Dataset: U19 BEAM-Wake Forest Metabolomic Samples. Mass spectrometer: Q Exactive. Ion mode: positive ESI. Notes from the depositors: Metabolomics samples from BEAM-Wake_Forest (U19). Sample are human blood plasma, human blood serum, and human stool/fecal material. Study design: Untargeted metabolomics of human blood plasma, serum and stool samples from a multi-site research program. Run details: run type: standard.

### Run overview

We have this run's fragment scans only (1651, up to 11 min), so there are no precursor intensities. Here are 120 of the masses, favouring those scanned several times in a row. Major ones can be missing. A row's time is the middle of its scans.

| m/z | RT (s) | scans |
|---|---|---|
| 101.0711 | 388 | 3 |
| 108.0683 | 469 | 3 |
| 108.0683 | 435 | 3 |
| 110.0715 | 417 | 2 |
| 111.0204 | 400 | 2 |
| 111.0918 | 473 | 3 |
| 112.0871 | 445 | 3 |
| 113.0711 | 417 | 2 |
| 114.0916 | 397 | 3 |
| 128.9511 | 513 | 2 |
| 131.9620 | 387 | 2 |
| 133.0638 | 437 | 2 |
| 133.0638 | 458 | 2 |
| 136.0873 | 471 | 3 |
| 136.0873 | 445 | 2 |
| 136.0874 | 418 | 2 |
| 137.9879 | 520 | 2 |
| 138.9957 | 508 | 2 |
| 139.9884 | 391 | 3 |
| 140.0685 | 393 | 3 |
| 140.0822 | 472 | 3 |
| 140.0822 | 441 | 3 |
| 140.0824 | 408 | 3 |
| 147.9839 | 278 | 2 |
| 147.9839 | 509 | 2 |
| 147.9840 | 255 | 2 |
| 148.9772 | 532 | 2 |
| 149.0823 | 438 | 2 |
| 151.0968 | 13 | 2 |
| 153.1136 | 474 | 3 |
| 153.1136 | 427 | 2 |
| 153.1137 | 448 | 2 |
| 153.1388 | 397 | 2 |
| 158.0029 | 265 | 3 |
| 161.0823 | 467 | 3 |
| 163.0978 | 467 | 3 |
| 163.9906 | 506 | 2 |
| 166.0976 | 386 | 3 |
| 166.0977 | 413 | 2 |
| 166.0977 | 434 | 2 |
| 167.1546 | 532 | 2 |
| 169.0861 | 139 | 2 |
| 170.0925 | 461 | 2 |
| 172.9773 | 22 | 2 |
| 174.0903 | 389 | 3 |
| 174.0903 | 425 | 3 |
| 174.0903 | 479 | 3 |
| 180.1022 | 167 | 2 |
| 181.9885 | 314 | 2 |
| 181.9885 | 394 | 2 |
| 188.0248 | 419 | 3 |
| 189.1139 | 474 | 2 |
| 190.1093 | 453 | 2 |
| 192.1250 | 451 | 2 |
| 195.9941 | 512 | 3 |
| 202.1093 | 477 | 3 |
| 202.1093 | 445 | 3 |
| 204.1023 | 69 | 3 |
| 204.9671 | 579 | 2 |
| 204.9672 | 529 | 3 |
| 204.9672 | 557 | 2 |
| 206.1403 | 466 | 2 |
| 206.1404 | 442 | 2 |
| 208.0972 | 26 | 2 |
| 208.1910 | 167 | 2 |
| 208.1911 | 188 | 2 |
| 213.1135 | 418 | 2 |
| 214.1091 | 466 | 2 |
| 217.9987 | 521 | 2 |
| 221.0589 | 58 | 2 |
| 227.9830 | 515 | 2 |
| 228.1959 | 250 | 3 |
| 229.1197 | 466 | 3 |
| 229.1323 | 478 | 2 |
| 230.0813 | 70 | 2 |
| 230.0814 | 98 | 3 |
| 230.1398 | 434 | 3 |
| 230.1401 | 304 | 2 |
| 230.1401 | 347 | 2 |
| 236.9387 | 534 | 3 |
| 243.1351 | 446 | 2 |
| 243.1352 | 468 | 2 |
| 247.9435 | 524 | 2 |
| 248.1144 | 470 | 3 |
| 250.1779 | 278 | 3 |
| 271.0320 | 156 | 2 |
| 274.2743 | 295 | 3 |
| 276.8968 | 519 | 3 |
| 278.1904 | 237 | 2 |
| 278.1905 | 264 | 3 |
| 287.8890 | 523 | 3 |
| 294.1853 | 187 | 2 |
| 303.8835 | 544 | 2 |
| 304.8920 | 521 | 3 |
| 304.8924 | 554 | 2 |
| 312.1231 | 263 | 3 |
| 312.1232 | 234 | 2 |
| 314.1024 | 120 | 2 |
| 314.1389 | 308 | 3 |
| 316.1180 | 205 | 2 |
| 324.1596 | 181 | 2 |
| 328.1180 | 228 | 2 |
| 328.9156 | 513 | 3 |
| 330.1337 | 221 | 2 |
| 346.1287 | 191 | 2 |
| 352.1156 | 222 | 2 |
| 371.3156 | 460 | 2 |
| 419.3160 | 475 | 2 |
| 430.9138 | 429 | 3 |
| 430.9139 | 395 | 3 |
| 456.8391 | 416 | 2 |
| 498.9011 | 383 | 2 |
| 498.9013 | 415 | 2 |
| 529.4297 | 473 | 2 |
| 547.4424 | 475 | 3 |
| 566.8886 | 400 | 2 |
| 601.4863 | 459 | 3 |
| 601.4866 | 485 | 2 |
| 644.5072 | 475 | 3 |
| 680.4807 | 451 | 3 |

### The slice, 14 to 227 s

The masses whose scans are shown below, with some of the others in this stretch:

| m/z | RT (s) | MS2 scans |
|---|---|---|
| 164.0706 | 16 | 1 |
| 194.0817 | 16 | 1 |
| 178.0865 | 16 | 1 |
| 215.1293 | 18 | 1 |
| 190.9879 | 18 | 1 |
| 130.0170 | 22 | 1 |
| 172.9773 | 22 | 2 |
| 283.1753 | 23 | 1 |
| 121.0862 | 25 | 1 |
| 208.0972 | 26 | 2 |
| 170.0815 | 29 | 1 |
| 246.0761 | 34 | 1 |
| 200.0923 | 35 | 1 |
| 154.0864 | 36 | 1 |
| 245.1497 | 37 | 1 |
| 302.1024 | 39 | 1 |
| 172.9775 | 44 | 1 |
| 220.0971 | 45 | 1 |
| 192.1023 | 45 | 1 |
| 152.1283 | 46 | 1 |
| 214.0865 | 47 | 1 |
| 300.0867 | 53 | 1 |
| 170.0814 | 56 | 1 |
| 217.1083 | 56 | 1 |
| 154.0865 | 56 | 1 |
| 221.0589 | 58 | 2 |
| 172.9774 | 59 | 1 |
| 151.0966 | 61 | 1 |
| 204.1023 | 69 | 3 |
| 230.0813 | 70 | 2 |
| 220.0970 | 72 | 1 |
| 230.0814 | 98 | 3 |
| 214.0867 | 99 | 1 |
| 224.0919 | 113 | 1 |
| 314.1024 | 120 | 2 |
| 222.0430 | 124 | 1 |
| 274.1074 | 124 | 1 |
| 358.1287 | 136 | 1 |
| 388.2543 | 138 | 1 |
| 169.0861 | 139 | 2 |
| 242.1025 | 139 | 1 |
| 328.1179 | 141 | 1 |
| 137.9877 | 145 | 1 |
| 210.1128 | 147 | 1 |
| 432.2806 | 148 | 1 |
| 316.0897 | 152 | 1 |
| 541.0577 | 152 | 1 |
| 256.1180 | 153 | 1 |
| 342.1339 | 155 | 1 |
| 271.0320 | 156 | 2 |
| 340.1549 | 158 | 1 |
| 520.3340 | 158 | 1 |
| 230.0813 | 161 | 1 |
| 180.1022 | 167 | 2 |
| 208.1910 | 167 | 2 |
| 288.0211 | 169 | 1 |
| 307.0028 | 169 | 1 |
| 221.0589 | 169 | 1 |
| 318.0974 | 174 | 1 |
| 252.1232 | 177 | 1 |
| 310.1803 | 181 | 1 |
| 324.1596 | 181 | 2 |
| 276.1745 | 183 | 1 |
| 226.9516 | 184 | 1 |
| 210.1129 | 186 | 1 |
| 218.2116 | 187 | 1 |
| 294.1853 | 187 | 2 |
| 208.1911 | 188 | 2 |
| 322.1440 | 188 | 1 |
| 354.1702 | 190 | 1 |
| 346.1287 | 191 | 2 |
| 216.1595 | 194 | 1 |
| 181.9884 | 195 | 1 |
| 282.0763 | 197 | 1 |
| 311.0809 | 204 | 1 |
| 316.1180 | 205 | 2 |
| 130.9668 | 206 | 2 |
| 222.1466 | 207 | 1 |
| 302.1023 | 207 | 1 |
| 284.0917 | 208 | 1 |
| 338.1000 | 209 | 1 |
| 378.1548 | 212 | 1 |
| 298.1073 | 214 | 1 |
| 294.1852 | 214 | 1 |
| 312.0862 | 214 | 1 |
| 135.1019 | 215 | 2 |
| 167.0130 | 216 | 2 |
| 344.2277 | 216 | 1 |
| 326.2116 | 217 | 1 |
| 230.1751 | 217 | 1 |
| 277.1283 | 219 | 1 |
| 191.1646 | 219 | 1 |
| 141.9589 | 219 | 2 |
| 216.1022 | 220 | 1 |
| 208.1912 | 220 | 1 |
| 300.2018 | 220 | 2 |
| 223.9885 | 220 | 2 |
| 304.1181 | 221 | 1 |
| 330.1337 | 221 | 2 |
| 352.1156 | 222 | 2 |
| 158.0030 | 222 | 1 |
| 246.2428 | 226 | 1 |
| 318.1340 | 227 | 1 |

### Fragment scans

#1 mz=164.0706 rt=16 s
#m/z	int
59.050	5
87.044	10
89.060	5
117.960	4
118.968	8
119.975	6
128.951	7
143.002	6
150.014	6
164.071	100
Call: C9H10NO2+; most likely C9H9NO2 as [M+H]+. No structure assigned.

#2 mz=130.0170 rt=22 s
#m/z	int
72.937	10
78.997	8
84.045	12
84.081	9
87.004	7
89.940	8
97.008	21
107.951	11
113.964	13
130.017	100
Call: No confident formula. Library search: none.

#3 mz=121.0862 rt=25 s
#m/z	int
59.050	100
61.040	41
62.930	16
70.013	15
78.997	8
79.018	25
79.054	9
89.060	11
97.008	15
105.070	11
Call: C5H13O3+; most likely C5H12O3 as [M+H]+. No structure assigned.

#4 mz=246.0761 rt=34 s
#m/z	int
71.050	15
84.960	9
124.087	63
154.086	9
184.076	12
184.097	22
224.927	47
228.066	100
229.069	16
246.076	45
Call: Ion formula probably C13H12NO4+. Possibly formed in the source.

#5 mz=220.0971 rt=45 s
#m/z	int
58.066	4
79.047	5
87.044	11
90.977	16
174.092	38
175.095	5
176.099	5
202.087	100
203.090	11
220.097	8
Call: Ion formula probably C12H14NO3+. This ion alone may not settle the call.
Peak formulas, by exact mass:
  220.097: C12H14NO3+ precursor
  202.087: C12H12NO2+ (loss of H2O)
  174.092: C11H12NO+ (loss of CH2O2)
  87.044: C4H7O2+
  58.066: C3H8N+

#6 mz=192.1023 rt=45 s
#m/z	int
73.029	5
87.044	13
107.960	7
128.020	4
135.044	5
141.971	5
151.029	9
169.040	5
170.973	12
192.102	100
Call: Ion formula probably C11H14NO2+. The call may need more than this one scan.

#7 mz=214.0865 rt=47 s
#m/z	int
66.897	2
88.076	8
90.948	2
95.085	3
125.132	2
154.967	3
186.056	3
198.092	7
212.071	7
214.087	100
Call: Ion formula probably C13H12NO2+.

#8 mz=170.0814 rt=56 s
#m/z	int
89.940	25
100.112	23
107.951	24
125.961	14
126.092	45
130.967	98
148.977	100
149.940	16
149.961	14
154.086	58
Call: The ion is C8H12NO3+. A better scan would help confirm this. Much of the strong signal is not assigned to this ion.

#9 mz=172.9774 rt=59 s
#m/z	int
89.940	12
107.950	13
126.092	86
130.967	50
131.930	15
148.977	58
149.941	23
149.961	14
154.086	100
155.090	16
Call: Mass differences fit C2H2O to 130.967. No confident formula. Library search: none.

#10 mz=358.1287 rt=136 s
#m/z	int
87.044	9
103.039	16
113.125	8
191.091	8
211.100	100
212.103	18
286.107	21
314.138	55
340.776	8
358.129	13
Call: Mass differences fit CO2 to 314.138. By mass alone: 103.039 C4H7O3+, 87.044 C4H7O2+. No confident formula. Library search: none.

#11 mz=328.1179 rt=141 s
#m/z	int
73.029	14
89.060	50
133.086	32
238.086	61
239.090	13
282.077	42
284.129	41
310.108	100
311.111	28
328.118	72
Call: C18H18NO5+; most likely C18H17NO5 as [M+H]+. No structure assigned.
Peak formulas, by exact mass:
  328.118: C18H18NO5+ precursor
  310.108: C18H16NO4+ (loss of H2O)
  284.129: C17H18NO3+ (loss of CO2)
  282.077: C16H12NO4+ (loss of C2H6O)
  238.086: C15H12NO2+ (loss of C3H6O3)
  73.029: C3H5O2+

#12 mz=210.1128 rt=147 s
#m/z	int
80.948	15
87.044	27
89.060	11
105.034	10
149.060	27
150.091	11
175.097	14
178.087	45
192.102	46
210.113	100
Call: The ion is C11H16NO3+.
Peak formulas, by exact mass:
  210.113: C11H16NO3+ precursor
  192.102: C11H14NO2+ (loss of H2O)
  178.087: C10H12NO2+ (loss of CH4O)
  150.091: C9H12NO+ (loss of C2H4O2)
  149.060: C9H9O2+ (loss of C2H7NO)
  105.034: C7H5O+
  87.044: C4H7O2+

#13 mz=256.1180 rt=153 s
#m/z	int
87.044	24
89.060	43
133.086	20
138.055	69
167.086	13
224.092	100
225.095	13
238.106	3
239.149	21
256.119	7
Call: C12H18NO5+; most likely C12H17NO5 as [M+H]+. No structure assigned.
Peak formulas, by exact mass:
  256.119: C12H18NO5+ precursor
  224.092: C11H14NO4+ (loss of CH4O)
  138.055: C7H8NO2+
  133.086: C6H13O3+
  89.060: C4H9O2+
  87.044: C4H7O2+

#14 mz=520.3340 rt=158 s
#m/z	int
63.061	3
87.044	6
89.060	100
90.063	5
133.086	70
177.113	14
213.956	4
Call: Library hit: undecaethylene glycol; C22H46O12; [M+NH4]+; OCCOCCOCCOCCOCCOCCOCCOCCOCCOCCOCCO. (Organic oxygen compounds / Organooxygen compounds).
Peak formulas, by exact mass:
  177.113: C8H17O4+
  133.086: C6H13O3+
  89.060: C4H9O2+
  87.044: C4H7O2+

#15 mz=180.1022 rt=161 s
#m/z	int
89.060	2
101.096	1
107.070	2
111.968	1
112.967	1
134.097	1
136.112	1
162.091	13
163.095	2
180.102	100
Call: The ion is C10H14NO2+.
Peak formulas, by exact mass:
  180.102: C10H14NO2+ precursor
  162.091: C10H12NO+ (loss of H2O)
  136.112: C9H14N+ (loss of CO2)
  134.097: C9H12N+ (loss of CH2O2)

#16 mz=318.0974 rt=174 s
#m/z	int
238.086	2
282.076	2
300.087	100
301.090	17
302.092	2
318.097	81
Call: C16H16NO6+; most likely C16H15NO6 as [M+H]+. No structure assigned.
Peak formulas, by exact mass:
  318.097: C16H16NO6+ precursor
  300.087: C16H14NO5+ (loss of H2O)

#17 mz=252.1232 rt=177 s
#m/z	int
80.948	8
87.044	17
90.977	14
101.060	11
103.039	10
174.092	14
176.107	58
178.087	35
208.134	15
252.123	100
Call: C13H18NO4+; most likely C13H17NO4 as [M+H]+. No structure assigned.
Peak formulas, by exact mass:
  252.123: C13H18NO4+ precursor
  208.134: C12H18NO2+ (loss of CO2)
  178.087: C10H12NO2+ (loss of C3H6O2)
  176.107: C11H14NO+ (loss of C2H4O3)
  174.092: C11H12NO+ (loss of C2H6O3)
  103.039: C4H7O3+
  101.060: C5H9O2+
  87.044: C4H7O2+

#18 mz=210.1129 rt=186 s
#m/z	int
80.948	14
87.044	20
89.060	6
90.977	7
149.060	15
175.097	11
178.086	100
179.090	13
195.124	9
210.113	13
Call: C11H16NO3+; most likely C11H15NO3 as [M+H]+. No structure assigned.
Peak formulas, by exact mass:
  210.113: C11H16NO3+ precursor
  178.086: C10H12NO2+ (loss of CH4O)
  149.060: C9H9O2+ (loss of C2H7NO)
  87.044: C4H7O2+

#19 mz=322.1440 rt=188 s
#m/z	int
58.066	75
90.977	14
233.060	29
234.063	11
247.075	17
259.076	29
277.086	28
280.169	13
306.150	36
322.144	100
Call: C20H20NO3+; most likely C20H19NO3 as [M+H]+. No structure assigned.
Peak formulas, by exact mass:
  322.144: C20H20NO3+ precursor
  277.086: C18H13O3+ (loss of C2H7N)
  259.076: C18H11O2+
  247.075: C17H11O2+ (loss of C3H9NO)
  233.060: C16H9O2+ (loss of C4H11NO)
  58.066: C3H8N+

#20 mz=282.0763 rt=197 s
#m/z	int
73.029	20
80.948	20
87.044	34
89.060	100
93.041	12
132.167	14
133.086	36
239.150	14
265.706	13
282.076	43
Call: Ion formula probably C16H12NO4+. This ion alone may not settle the call.

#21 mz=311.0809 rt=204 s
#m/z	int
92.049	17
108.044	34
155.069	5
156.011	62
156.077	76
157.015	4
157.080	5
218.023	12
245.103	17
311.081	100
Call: Neutral formula C12H14N4O4S ([M+H]+); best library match Sulfadimethoxine, SMILES COc1cc(NS(=O)(=O)c2ccc(N)cc2)nc(OC)n1. The isomer Sulfadoxine (COc1ncnc(NS(=O)(=O)c2ccc(N)cc2)c1OC) fits about as well. Belongs to Benzene and substituted derivatives.
Peak formulas, by exact mass:
  311.081: C12H15N4O4S+ precursor
  245.103: C12H13N4O2+ (loss of H2O2S)
  218.023: C6H8N3O4S+ (loss of C6H7N)
  156.077: C6H10N3O2+
  156.011: C6H6NO2S+
  108.044: C6H6NO+
  92.049: C6H6N+

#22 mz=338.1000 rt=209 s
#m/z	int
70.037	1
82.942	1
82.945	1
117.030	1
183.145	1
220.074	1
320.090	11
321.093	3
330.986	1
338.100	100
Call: Ion formula probably C17H17NNaO5+.
Peak formulas, by exact mass:
  338.100: C17H17NNaO5+ precursor
  320.090: C17H15NNaO4+ (loss of H2O)
  220.074: C13H11NNaO+

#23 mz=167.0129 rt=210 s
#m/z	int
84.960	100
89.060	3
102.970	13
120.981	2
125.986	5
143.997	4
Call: Likely inorganic or metal-containing ion.

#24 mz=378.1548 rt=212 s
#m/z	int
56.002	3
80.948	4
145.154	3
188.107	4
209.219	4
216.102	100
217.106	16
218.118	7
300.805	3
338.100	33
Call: Ion formula probably C19H24NO7+.
Peak formulas, by exact mass:
  218.118: C13H16NO2+
  216.102: C13H14NO2+
  188.107: C12H14NO+

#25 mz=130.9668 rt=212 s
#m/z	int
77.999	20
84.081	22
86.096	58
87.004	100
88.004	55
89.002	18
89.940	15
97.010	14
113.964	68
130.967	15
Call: No confident formula. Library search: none.

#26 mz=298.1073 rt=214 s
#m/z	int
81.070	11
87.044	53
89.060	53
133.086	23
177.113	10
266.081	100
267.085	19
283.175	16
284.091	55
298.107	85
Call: Ion formula probably C17H16NO4+.
Peak formulas, by exact mass:
  298.107: C17H16NO4+ precursor
  284.091: C16H14NO4+ (loss of CH2)
  266.081: C16H12NO3+ (loss of CH4O)
  87.044: C4H7O2+
  81.070: C6H9+

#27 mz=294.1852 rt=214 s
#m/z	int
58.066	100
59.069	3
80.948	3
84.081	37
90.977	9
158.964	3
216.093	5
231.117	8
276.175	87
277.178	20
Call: [M+H]+ of C20H23NO; a weak lead is E-10-Hydroxyamitriptyline, CN(C)CCC=C1c2ccccc2CC(O)c2ccccc21 or something close to it. Class: Dibenzocycloheptenes.
Peak formulas, by exact mass:
  276.175: C20H22N+ (loss of H2O)
  231.117: C18H15+
  84.081: C5H10N+
  58.066: C3H8N+
Candidates for C20H23NO [M+H]+, with the chance of each:
  E-10-Hydroxyamitriptyline, CN(C)CCC=C1c2ccccc2CC(O)c2ccccc21 0.41
  CN(C)CCCC1(O)c2ccccc2C=Cc2ccccc21 0.05
  something else 0.54

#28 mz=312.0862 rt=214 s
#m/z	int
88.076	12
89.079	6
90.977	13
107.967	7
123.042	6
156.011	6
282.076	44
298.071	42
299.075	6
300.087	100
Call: Mass differences fit CH2O to 282.076. By mass alone: 88.076 C4H10NO+. Formula candidates: C17H14NO5+, score 0.44; C9H18N3O7S+, score 0.11. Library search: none.

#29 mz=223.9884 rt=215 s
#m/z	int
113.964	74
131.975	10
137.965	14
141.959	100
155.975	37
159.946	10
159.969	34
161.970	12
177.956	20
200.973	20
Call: Likely inorganic or metal-containing ion.

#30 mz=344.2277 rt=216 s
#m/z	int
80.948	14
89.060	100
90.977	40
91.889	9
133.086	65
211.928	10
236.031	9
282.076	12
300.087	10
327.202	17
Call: [M+NH4]+ of C14H30O8, probably heptaethylene glycol, OCCOCCOCCOCCOCCOCCOCCO. Class: Organooxygen compounds. A better scan would help confirm this.
Peak formulas, by exact mass:
  327.202: C14H31O8+ (loss of NH3)
  133.086: C6H13O3+
  89.060: C4H9O2+
Candidates for C14H30O8 [M+NH4]+, with the chance of each:
  heptaethylene glycol, OCCOCCOCCOCCOCCOCCOCCO 0.89
  something else 0.11

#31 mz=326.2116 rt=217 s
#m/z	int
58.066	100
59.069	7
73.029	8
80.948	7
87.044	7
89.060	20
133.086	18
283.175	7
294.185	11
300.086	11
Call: Mass differences fit CH4O to 294.185. By mass alone: 133.086 C6H13O3+, 89.060 C4H9O2+, 87.044 C4H7O2+, 73.029 C3H5O2+, 58.066 C3H8N+. Possible markers: 133.086 (polyethylene glycol unit), 89.060 (polyethylene glycol unit). No confident formula. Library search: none.

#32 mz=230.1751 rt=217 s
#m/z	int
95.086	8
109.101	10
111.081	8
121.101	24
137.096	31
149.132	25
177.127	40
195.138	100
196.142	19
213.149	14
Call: C12H24NO3+; most likely C12H20O3 as [M+NH4]+. No structure assigned. Class: Lactones.
Peak formulas, by exact mass:
  213.149: C12H21O3+ (loss of NH3)
  195.138: C12H19O2+ (loss of H2O + NH3)
  177.127: C12H17O+ (loss of 2 H2O + NH3)
  149.132: C11H17+
  137.096: C9H13O+
  121.101: C9H13+
  111.081: C7H11O+
  109.101: C8H13+
  95.086: C7H11+

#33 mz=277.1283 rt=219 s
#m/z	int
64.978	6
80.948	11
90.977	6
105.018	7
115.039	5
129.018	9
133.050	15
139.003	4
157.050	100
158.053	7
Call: Triethyl citrate, CCOC(=O)CC(O)(CC(=O)OCC)C(=O)OCC; C12H20O7, [M+H]+. No standard was run. Class: Carboxylic acids and derivatives.
Peak formulas, by exact mass:
  157.050: C7H9O4+
  133.050: C5H9O4+
  129.018: C5H5O4+
  115.039: C5H7O3+
  105.018: C3H5O4+
Candidates for C12H20O7 [M+H]+, with the chance of each:
  Triethyl citrate, CCOC(=O)CC(O)(CC(=O)OCC)C(=O)OCC 0.92
  something else 0.08

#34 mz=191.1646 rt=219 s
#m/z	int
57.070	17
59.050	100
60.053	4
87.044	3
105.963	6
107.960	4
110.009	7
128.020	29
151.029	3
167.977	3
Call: C10H23O3+; most likely C10H22O3 as [M+H]+. No structure assigned. Class: Organooxygen compounds.
Peak formulas, by exact mass:
  59.050: C3H7O+
  57.070: C4H9+
Candidates for C10H22O3 [M+H]+, with the chance of each:
  1-(1-butoxypropan-2-yloxy)propan-2-ol, CCCCOCC(C)OCC(C)O 0.27
  2-(2-butoxypropoxy)propan-1-ol, CCCCOC(C)COC(C)CO 0.05
  3-(3-butoxypropoxy)propan-1-ol, CCCCOCCCOCCCO (in silico) 0.03
  1-(2-butoxypropoxy)propan-2-ol, CCCCOC(C)COCC(C)O 0.03
  something else 0.62

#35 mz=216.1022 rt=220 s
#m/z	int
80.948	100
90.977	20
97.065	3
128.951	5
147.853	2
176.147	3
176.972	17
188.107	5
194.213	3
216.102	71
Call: Ion formula probably C13H14NO2+. This ion alone may not settle the call. Much of the strong signal is not assigned to this ion.

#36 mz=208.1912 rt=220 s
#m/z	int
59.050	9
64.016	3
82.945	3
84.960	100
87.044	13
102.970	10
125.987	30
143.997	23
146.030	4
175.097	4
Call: Ion formula probably C10H26NO3+. A better scan would help confirm this. Much of the strong signal is not assigned to this ion.

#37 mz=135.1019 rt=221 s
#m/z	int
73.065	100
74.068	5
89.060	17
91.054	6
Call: [M+H]+ of C6H14O3; best candidate, uncertain: 2-(2-Ethoxyethoxy)ethanol, CCOCCOCCO. Class: Organooxygen compounds.
Peak formulas, by exact mass:
  89.060: C4H9O2+ (loss of C2H6O)
  73.065: C4H9O+ (loss of C2H6O2)
Candidates for C6H14O3 [M+H]+, with the chance of each:
  2-(2-Ethoxyethoxy)ethanol, CCOCCOCCO 0.51
  something else 0.49

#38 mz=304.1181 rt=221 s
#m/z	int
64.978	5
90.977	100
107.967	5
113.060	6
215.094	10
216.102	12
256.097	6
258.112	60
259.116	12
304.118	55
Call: Mass differences fit CH2O2 to 258.112. By mass alone: 113.060 C6H9O2+. No confident formula. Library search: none.

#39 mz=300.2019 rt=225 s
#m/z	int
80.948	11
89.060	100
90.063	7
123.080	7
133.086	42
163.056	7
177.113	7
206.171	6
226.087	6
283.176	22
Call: [M+NH4]+ of C12H26O7, probably Hexaethylene glycol, OCCOCCOCCOCCOCCOCCO. Class: Organooxygen compounds. A better scan would help confirm this.
Peak formulas, by exact mass:
  283.176: C12H27O7+ (loss of NH3)
  133.086: C6H13O3+
  123.080: C8H11O+
  89.060: C4H9O2+
Candidates for C12H26O7 [M+NH4]+, with the chance of each:
  Hexaethylene glycol, OCCOCCOCCOCCOCCOCCO 0.90
  something else 0.10

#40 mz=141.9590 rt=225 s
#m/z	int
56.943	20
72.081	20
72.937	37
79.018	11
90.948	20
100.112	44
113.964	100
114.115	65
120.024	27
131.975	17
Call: Likely inorganic or metal-containing ion.

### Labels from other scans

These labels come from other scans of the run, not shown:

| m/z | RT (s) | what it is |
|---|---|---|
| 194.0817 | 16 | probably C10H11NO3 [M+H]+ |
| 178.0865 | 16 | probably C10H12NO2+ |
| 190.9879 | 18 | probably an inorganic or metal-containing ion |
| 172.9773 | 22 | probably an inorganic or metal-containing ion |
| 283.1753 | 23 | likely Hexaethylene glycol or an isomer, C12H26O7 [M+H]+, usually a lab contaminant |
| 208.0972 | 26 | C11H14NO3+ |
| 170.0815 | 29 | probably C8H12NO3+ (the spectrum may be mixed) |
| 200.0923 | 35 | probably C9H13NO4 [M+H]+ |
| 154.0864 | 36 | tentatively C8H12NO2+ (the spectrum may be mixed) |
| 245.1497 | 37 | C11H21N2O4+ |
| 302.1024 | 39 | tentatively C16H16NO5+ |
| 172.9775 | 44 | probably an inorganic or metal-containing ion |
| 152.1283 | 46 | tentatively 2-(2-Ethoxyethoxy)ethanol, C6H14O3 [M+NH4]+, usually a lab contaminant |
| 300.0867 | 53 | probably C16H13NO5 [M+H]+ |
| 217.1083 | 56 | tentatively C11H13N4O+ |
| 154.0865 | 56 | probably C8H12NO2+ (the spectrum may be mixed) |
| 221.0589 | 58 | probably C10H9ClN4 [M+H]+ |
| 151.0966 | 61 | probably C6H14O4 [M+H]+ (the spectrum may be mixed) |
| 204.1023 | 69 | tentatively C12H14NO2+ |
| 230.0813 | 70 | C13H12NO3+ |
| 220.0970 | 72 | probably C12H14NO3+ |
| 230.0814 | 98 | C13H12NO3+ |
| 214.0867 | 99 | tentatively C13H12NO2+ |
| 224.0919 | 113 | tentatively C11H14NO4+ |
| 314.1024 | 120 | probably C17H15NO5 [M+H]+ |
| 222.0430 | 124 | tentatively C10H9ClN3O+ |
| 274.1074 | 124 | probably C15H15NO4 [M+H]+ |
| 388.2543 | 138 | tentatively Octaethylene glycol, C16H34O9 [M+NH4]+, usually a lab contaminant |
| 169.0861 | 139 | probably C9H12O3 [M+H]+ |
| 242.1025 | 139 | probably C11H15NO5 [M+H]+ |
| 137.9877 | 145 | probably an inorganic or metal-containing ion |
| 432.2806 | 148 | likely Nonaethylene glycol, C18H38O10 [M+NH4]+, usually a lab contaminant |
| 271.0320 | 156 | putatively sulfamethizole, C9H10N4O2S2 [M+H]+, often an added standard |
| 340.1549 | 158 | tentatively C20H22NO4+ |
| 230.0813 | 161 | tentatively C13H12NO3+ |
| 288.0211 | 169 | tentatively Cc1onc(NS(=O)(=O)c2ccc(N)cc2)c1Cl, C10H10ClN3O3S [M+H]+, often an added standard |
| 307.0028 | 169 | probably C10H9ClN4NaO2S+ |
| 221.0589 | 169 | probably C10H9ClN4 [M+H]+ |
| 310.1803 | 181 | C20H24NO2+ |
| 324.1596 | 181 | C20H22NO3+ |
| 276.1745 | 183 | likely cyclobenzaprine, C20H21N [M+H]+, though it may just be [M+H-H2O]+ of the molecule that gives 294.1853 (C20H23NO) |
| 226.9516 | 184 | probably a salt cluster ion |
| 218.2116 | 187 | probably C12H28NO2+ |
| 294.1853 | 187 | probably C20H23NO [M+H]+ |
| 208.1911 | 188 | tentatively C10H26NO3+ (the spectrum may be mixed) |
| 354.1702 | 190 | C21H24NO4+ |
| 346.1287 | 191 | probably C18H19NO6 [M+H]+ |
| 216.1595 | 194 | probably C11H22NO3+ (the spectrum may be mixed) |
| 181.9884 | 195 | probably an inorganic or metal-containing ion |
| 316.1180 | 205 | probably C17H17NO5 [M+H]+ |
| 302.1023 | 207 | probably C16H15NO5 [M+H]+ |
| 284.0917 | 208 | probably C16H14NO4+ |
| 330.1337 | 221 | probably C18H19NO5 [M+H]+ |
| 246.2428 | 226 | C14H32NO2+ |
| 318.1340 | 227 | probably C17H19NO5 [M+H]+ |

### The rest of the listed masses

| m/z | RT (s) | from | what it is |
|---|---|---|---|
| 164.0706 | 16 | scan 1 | probably C9H9NO2 [M+H]+ |
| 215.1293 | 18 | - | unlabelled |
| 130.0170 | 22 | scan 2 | unlabelled |
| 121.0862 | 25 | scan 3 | probably C5H12O3 [M+H]+ |
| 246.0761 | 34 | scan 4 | tentatively C13H12NO4+ |
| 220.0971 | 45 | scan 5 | tentatively C12H14NO3+ |
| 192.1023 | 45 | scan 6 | tentatively C11H14NO2+ |
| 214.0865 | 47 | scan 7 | tentatively C13H12NO2+ |
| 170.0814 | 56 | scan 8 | probably C8H12NO3+ (the spectrum may be mixed) |
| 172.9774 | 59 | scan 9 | unlabelled |
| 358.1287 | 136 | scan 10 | unlabelled |
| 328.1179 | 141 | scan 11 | probably C18H17NO5 [M+H]+ |
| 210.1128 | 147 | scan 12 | C11H16NO3+ |
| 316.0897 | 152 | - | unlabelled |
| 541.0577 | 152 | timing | probably [2M+H]+ of the molecule that gives 271.0320 (putatively sulfamethizole), often an added standard |
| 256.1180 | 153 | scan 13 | probably C12H17NO5 [M+H]+ |
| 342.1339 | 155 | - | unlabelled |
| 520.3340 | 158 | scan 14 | putatively undecaethylene glycol, C22H46O12 [M+NH4]+, usually a lab contaminant |
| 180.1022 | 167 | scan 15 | C10H14NO2+ |
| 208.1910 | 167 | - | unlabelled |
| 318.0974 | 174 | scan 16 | probably C16H15NO6 [M+H]+ |
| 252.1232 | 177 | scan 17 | probably C13H17NO4 [M+H]+ |
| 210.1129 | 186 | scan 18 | probably C11H15NO3 [M+H]+ |
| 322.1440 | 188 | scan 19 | probably C20H19NO3 [M+H]+ |
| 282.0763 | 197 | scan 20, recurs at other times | tentatively C16H12NO4+ (perhaps background, or a peak's tail) |
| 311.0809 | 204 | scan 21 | putatively Sulfadimethoxine or an isomer, C12H14N4O4S [M+H]+, often an added standard |
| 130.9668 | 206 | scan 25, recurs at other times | unlabelled (perhaps background, or a peak's tail) |
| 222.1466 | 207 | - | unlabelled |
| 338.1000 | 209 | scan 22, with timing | probably [M+Na]+ of the molecule that gives 316.1180 (C17H17NO5) |
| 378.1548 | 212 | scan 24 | tentatively C19H24NO7+ |
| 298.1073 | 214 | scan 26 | tentatively C17H16NO4+ |
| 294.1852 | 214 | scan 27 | tentatively E-10-Hydroxyamitriptyline or an isomer, C20H23NO [M+H]+ |
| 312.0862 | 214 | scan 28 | unlabelled |
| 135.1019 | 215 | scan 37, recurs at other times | tentatively 2-(2-Ethoxyethoxy)ethanol, C6H14O3 [M+H]+, usually a lab contaminant (perhaps background, or a peak's tail) |
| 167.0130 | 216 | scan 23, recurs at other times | probably an inorganic or metal-containing ion (perhaps background, or a peak's tail) |
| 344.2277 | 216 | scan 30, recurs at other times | likely heptaethylene glycol, C14H30O8 [M+NH4]+, usually a lab contaminant (perhaps background, or a peak's tail) |
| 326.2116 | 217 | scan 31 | unlabelled |
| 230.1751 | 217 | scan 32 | probably C12H20O3 [M+NH4]+ |
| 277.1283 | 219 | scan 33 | Triethyl citrate, C12H20O7 [M+H]+, usually a lab contaminant |
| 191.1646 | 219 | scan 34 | probably C10H22O3 [M+H]+ |
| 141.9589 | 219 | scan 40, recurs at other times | probably an inorganic or metal-containing ion (perhaps background, or a peak's tail) |
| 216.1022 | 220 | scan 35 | tentatively C13H14NO2+ (the spectrum may be mixed) |
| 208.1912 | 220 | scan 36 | tentatively C10H26NO3+ (the spectrum may be mixed) |
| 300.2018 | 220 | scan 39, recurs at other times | likely Hexaethylene glycol, C12H26O7 [M+NH4]+, usually a lab contaminant (perhaps background, or a peak's tail) |
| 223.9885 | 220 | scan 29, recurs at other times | probably an inorganic or metal-containing ion (perhaps background, or a peak's tail) |
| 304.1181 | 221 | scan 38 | unlabelled |
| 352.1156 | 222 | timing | probably [M+Na]+ of the molecule that gives 330.1337 (C18H19NO5) |
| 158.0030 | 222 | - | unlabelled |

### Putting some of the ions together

- At 156 s, 2 masses probably come from one molecule, putatively sulfamethizole (C9H10N4O2S2), often an added standard: 271.0320 [M+H]+ and 541.0577 [2M+H]+.
- At 205 s, 2 masses probably come from one molecule, C17H17NO5: 316.1180 [M+H]+ and 338.1000 [M+Na]+.
- At 221 s, 2 masses probably come from one molecule, C18H19NO5: 330.1337 [M+H]+ and 352.1156 [M+Na]+.